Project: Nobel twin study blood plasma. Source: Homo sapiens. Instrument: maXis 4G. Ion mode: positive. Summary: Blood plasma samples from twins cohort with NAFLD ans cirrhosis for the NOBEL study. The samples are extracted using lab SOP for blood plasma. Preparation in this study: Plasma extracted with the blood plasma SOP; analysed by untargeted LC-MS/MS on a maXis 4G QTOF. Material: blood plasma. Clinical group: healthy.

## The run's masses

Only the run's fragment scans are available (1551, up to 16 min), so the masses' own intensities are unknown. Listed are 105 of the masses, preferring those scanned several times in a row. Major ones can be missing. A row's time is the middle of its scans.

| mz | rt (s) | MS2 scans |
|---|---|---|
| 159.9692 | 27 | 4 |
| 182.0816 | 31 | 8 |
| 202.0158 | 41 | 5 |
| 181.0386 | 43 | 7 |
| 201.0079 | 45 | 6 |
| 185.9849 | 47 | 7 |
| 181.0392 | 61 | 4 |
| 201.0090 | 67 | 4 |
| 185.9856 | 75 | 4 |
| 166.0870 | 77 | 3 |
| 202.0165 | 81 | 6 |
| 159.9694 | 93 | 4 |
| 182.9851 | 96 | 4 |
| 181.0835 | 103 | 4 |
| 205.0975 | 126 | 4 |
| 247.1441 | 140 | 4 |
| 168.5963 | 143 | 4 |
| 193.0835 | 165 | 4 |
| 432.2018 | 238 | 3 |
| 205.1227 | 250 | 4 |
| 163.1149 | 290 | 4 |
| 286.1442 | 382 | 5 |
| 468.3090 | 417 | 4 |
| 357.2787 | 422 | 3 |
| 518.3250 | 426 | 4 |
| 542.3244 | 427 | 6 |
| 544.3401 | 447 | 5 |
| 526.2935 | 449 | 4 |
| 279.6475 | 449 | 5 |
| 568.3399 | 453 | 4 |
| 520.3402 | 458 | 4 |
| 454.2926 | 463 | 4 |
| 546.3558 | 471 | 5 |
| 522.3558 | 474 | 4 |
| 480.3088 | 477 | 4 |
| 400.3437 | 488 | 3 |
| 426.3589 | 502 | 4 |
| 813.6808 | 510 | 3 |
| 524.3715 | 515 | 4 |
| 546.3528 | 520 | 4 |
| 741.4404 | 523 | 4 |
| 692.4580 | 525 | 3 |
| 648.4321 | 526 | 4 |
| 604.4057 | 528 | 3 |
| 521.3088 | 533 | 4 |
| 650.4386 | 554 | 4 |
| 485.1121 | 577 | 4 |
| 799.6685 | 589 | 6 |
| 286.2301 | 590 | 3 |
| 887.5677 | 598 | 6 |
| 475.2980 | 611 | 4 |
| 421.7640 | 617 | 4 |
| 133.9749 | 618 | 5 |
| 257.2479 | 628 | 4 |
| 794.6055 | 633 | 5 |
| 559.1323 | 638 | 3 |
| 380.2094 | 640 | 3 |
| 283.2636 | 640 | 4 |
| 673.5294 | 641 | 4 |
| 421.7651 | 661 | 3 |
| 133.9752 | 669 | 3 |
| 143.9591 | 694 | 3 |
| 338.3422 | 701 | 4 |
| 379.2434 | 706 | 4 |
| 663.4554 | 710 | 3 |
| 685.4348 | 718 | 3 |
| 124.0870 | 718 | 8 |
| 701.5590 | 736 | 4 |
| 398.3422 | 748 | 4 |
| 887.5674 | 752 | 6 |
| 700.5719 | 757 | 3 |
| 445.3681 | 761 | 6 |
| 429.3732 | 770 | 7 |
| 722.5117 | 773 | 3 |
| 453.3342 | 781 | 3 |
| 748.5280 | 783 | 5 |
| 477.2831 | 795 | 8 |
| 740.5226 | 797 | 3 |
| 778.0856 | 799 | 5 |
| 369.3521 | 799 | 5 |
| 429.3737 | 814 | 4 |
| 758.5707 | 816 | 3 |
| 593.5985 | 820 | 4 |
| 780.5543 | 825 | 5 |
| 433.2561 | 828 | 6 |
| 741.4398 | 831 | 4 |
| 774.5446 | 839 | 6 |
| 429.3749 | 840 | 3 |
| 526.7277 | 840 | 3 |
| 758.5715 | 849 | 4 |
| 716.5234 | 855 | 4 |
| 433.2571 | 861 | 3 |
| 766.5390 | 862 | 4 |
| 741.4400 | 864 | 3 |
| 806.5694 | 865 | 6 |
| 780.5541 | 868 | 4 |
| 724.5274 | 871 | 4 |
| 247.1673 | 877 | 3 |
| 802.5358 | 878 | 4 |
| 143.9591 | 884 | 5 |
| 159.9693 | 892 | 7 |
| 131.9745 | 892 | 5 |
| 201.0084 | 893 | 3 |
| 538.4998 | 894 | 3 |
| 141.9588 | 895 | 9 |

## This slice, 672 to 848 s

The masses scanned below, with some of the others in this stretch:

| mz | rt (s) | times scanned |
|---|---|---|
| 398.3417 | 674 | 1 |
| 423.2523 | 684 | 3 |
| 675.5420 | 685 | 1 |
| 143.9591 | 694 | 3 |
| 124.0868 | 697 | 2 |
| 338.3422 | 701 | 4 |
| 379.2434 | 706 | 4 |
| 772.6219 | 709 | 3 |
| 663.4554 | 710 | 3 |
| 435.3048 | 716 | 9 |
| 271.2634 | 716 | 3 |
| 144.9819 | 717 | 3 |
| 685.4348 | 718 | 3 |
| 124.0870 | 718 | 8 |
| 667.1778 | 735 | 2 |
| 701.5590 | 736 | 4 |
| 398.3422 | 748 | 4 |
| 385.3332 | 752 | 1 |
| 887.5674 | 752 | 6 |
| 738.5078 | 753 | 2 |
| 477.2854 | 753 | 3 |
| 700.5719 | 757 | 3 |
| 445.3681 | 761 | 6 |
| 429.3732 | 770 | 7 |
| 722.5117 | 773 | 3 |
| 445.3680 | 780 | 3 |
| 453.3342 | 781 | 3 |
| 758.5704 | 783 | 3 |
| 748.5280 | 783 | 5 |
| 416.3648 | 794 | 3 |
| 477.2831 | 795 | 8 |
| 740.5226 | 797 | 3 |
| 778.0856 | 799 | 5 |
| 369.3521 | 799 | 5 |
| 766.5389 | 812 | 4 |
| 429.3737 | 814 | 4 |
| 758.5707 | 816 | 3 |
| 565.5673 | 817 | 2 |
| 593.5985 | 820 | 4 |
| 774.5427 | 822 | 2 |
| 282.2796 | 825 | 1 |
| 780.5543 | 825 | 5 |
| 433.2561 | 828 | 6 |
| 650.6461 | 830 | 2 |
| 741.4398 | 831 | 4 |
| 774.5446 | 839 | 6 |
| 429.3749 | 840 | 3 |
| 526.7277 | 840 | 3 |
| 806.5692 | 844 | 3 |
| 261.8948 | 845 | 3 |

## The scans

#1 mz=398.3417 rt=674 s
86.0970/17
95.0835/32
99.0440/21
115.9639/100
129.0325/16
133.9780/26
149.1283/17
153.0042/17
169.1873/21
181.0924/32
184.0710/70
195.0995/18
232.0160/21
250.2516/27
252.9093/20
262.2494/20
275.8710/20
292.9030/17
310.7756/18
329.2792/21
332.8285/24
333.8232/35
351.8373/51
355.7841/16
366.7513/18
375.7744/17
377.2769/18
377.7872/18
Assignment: Formula: undetermined. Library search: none.

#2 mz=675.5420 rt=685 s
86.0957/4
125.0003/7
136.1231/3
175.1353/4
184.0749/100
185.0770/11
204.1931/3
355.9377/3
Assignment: Probably SM 32:1;O2, C37H75N2O6P, as [M+H]+.
Assigned peaks:
  m/z 125.0003 C2H6O4P+
  m/z 184.0749 C12H10NO+

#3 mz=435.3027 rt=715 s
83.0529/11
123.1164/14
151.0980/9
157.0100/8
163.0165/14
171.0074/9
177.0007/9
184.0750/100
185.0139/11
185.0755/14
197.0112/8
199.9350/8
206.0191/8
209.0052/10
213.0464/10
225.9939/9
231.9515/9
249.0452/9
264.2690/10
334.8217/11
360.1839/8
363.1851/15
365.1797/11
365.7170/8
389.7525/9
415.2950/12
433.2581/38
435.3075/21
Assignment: Mass differences fit HF to 415.2950. Formula: undetermined. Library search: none.

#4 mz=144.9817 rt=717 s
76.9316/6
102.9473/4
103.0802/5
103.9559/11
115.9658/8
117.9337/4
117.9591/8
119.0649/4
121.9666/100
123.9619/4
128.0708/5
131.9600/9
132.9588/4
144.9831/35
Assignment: Reads as inorganic or metal-containing ion.

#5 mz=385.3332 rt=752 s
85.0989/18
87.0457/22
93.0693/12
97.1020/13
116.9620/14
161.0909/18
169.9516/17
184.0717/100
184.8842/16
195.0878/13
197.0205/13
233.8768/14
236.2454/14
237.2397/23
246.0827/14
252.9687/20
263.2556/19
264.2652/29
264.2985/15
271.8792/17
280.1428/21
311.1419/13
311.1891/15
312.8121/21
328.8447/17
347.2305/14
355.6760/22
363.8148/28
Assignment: Formula: undetermined. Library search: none.

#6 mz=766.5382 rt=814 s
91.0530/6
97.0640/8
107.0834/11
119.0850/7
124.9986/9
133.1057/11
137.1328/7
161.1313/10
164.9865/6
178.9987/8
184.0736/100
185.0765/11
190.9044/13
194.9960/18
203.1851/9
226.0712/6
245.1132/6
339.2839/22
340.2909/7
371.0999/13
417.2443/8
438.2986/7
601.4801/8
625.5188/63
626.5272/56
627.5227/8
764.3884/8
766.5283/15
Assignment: Composition C43H77NO8P+; not identified further. Class: Glycerophospholipids.
Assigned peaks:
  m/z 97.0640 C6H9O+
  m/z 119.0850 C9H11+
  m/z 137.1328 C10H17+
  m/z 184.0736 C5H15NO4P+
  m/z 226.0712 C10H12NO5+
  m/z 417.2443 C28H33O3+
  m/z 438.2986 C21H45NO6P+
  m/z 601.4801 C38H65O5+
  m/z 625.5188 C41H69O4+
  m/z 626.5272 C37H73NO4P+

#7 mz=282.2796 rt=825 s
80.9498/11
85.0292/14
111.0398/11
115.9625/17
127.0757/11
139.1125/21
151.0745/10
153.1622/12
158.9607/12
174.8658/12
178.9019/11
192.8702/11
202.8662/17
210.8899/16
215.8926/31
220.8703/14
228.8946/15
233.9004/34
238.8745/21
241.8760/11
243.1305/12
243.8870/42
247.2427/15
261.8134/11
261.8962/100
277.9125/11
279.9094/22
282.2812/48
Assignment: Ion formula probably C18H36NO+. Some main peaks are unassigned, so the spectrum may be mixed.

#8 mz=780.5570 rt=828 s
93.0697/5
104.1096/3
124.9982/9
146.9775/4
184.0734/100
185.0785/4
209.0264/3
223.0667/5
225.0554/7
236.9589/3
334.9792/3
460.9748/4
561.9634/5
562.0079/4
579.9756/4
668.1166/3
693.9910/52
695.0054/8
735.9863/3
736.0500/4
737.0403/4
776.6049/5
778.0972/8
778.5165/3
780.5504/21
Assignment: C44H79NO8P+; most likely C44H78NO8P as [M+H]+. No structure assigned. Class: Glycerophospholipids.
Assigned peaks:
  m/z 93.0697 C7H9+
  m/z 184.0734 C5H15NO4P+
  m/z 225.0554 C14H9O3+
  m/z 780.5504 C44H79NO8P+ (precursor)

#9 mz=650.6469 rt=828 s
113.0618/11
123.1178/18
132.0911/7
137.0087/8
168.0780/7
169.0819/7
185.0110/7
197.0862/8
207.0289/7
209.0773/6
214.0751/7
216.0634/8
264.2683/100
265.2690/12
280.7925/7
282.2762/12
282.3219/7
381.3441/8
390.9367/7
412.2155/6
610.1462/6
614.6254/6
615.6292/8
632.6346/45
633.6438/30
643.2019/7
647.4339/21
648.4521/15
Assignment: C42H84NO3+; most likely C42H83NO3 as [M+H]+. No structure assigned. Class: Sphingolipids.
Assigned peaks:
  m/z 264.2683 C18H34N+
  m/z 614.6254 C42H80NO+ loss of 2 H2O
  m/z 632.6346 C42H82NO2+ loss of H2O

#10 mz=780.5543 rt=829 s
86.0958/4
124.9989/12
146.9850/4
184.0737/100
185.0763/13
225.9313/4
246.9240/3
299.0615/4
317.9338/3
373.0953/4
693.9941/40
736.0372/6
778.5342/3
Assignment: Probably PC 36:5, C44H78NO8P, as [M+H]+.
Assigned peaks:
  m/z 124.9989 C2H6O4P+
  m/z 184.0737 C5H15NO4P+

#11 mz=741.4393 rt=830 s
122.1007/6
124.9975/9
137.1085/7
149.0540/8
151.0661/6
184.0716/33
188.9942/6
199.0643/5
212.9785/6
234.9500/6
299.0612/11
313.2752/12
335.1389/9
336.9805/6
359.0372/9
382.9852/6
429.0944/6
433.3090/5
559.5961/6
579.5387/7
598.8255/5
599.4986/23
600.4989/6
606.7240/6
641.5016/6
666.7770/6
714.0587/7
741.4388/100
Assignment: Reads as siloxane background ion. A better scan would help confirm this.

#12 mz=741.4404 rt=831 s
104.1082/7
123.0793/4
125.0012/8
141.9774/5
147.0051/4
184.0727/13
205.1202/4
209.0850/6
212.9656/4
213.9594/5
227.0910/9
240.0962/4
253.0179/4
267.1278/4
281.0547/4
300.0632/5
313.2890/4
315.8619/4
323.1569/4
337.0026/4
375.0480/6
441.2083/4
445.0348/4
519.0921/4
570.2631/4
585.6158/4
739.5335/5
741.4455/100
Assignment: Reads as siloxane background ion. A better scan would help confirm this.

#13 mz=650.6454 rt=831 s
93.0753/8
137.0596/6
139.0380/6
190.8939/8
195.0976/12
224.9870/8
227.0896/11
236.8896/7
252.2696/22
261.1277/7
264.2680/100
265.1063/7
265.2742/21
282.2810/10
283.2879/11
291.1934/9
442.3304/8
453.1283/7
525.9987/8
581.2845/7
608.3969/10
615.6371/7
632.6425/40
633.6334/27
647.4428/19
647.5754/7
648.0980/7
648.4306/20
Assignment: ceramide; Cer 18:1;O2/24:0; C42H83NO3; [M+H]+.
Assigned peaks:
  m/z 137.0596 C8H9O2+
  m/z 252.2696 C17H34N+
  m/z 264.2680 C18H34N+

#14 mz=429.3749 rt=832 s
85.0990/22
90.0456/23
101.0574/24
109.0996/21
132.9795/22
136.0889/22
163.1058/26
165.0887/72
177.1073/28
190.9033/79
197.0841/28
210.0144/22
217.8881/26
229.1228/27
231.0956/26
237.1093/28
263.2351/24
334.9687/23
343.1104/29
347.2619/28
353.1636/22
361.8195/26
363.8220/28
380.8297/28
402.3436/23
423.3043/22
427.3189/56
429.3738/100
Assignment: Composition C29H49O2+; not identified further. A better scan would help confirm this. Some main peaks are unassigned, so the spectrum may be mixed.

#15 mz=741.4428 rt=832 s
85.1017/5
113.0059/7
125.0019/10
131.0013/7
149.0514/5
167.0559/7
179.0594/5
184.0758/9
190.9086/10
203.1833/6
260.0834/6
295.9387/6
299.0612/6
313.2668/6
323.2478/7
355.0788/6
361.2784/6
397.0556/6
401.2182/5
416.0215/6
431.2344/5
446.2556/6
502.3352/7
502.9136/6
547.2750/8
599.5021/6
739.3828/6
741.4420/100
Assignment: Reads as siloxane background ion. A better scan would help confirm this.

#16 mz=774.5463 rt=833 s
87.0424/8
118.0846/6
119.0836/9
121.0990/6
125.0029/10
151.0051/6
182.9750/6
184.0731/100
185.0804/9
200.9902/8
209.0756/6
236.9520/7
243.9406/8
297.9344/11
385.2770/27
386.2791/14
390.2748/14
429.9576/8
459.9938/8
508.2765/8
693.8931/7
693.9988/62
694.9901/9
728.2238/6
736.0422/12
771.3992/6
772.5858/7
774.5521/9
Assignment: Ion formula probably C45H77NO7P+. Class: Glycerophospholipids. A better scan would help confirm this.
Assigned peaks:
  m/z 184.0731 C5H15NO4P+
  m/z 185.0804 C9H13O4+
  m/z 385.2770 C28H35N+•
  m/z 390.2748 C20H41NO4P+
  m/z 774.5521 C45H77NO7P+ (precursor)

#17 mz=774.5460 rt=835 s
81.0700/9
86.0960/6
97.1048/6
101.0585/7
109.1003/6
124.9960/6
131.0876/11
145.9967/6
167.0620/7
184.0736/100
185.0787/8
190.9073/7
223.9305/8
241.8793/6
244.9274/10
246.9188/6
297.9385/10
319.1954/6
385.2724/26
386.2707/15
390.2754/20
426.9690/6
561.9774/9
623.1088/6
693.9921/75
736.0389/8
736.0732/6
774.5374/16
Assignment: Ion formula probably C45H77NO7P+.
Assigned peaks:
  m/z 81.0700 C6H9+
  m/z 86.0960 C5H12N+
  m/z 109.1003 C8H13+
  m/z 184.0736 C5H15NO4P+
  m/z 386.2707 C24H36NO3+
  m/z 390.2754 C20H41NO4P+
  m/z 774.5374 C45H77NO7P+ (precursor)

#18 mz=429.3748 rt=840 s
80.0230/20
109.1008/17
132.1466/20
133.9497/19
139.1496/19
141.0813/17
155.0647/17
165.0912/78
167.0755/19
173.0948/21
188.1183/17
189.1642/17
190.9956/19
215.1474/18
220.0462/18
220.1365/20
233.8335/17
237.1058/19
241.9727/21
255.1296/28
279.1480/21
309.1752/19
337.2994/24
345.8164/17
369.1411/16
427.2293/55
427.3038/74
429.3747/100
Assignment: Ion formula probably C29H49O2+. A better scan would help confirm this. Some main peaks are unassigned, so the spectrum may be mixed.

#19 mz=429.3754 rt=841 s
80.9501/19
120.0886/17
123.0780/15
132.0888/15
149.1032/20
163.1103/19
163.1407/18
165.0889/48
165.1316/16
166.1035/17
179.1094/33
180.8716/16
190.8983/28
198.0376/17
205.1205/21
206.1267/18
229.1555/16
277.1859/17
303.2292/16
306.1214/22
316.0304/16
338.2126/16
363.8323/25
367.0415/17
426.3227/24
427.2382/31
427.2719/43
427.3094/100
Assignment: Composition C29H49O2+; not identified further. A better scan would help confirm this. Some main peaks are unassigned, so the spectrum may be mixed.

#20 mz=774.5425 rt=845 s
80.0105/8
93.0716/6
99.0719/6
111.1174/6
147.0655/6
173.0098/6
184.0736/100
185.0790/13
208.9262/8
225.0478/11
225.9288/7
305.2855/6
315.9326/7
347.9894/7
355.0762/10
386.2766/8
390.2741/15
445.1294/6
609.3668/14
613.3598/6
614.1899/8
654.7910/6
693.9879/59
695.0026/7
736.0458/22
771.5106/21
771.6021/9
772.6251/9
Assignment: Ion formula probably C45H77NO7P+.

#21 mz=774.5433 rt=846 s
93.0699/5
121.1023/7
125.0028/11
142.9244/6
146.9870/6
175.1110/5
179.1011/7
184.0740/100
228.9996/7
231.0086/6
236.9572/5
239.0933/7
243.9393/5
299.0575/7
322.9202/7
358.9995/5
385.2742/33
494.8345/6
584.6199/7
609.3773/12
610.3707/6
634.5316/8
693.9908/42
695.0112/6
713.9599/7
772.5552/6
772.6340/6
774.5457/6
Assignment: Ion formula probably C45H77NO7P+. Class: Glycerophospholipids.
Assigned peaks:
  m/z 93.0699 C7H9+
  m/z 175.1110 C12H15O+
  m/z 184.0740 C5H15NO4P+
  m/z 385.2742 C25H37O3+
  m/z 609.3773 C33H56NO7P+•
  m/z 634.5316 C39H73NO3P+
  m/z 774.5457 C45H77NO7P+ (precursor)

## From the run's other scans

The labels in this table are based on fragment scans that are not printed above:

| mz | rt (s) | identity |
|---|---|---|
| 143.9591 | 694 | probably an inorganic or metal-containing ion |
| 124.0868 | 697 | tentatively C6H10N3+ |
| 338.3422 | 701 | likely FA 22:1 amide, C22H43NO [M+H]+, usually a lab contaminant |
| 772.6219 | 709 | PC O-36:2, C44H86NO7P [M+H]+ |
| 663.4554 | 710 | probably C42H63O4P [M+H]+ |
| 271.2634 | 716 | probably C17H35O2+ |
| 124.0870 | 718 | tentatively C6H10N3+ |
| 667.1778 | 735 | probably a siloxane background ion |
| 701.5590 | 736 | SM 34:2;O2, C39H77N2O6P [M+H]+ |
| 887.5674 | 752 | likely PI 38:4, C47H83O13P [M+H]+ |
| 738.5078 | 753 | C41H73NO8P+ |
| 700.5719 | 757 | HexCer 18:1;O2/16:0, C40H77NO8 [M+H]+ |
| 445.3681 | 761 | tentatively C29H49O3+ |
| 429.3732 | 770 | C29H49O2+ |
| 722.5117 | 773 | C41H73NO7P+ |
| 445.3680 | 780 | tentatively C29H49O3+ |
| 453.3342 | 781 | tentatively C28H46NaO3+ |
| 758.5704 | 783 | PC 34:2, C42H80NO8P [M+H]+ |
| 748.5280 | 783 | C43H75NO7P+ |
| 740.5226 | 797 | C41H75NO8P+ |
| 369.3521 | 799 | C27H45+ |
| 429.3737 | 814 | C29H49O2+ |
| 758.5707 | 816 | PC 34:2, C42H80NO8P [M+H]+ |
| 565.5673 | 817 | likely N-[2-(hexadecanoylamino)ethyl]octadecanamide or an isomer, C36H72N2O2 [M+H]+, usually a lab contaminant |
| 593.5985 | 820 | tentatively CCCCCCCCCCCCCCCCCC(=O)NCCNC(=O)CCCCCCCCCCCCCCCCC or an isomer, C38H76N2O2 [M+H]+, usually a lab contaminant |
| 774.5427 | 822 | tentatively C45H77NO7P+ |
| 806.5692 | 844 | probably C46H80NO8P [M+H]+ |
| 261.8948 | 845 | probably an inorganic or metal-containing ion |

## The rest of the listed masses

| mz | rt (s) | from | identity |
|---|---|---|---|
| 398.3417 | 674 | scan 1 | not assigned |
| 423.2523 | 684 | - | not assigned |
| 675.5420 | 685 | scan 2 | likely SM 32:1;O2, C37H75N2O6P [M+H]+ |
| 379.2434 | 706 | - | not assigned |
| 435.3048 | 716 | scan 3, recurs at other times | not assigned (perhaps background, or a peak's tail) |
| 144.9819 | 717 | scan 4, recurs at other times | probably an inorganic or metal-containing ion (perhaps background, or a peak's tail) |
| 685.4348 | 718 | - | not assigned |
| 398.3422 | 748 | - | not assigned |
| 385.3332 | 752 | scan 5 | not assigned |
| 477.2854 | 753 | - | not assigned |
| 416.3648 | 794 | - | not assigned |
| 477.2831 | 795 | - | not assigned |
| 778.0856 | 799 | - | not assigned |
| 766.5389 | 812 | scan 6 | C43H77NO8P+ |
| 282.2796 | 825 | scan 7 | tentatively C18H36NO+ (the spectrum may be mixed) |
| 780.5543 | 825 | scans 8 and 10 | likely PC 36:5, C44H78NO8P [M+H]+ |
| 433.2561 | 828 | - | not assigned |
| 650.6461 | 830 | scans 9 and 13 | Cer 18:1;O2/24:0, C42H83NO3 [M+H]+ |
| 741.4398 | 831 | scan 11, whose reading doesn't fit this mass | not assigned |
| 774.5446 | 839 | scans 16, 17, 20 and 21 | tentatively C45H77NO7P+ |
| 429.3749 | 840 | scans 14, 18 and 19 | probably C29H49O2+ (the spectrum may be mixed) |
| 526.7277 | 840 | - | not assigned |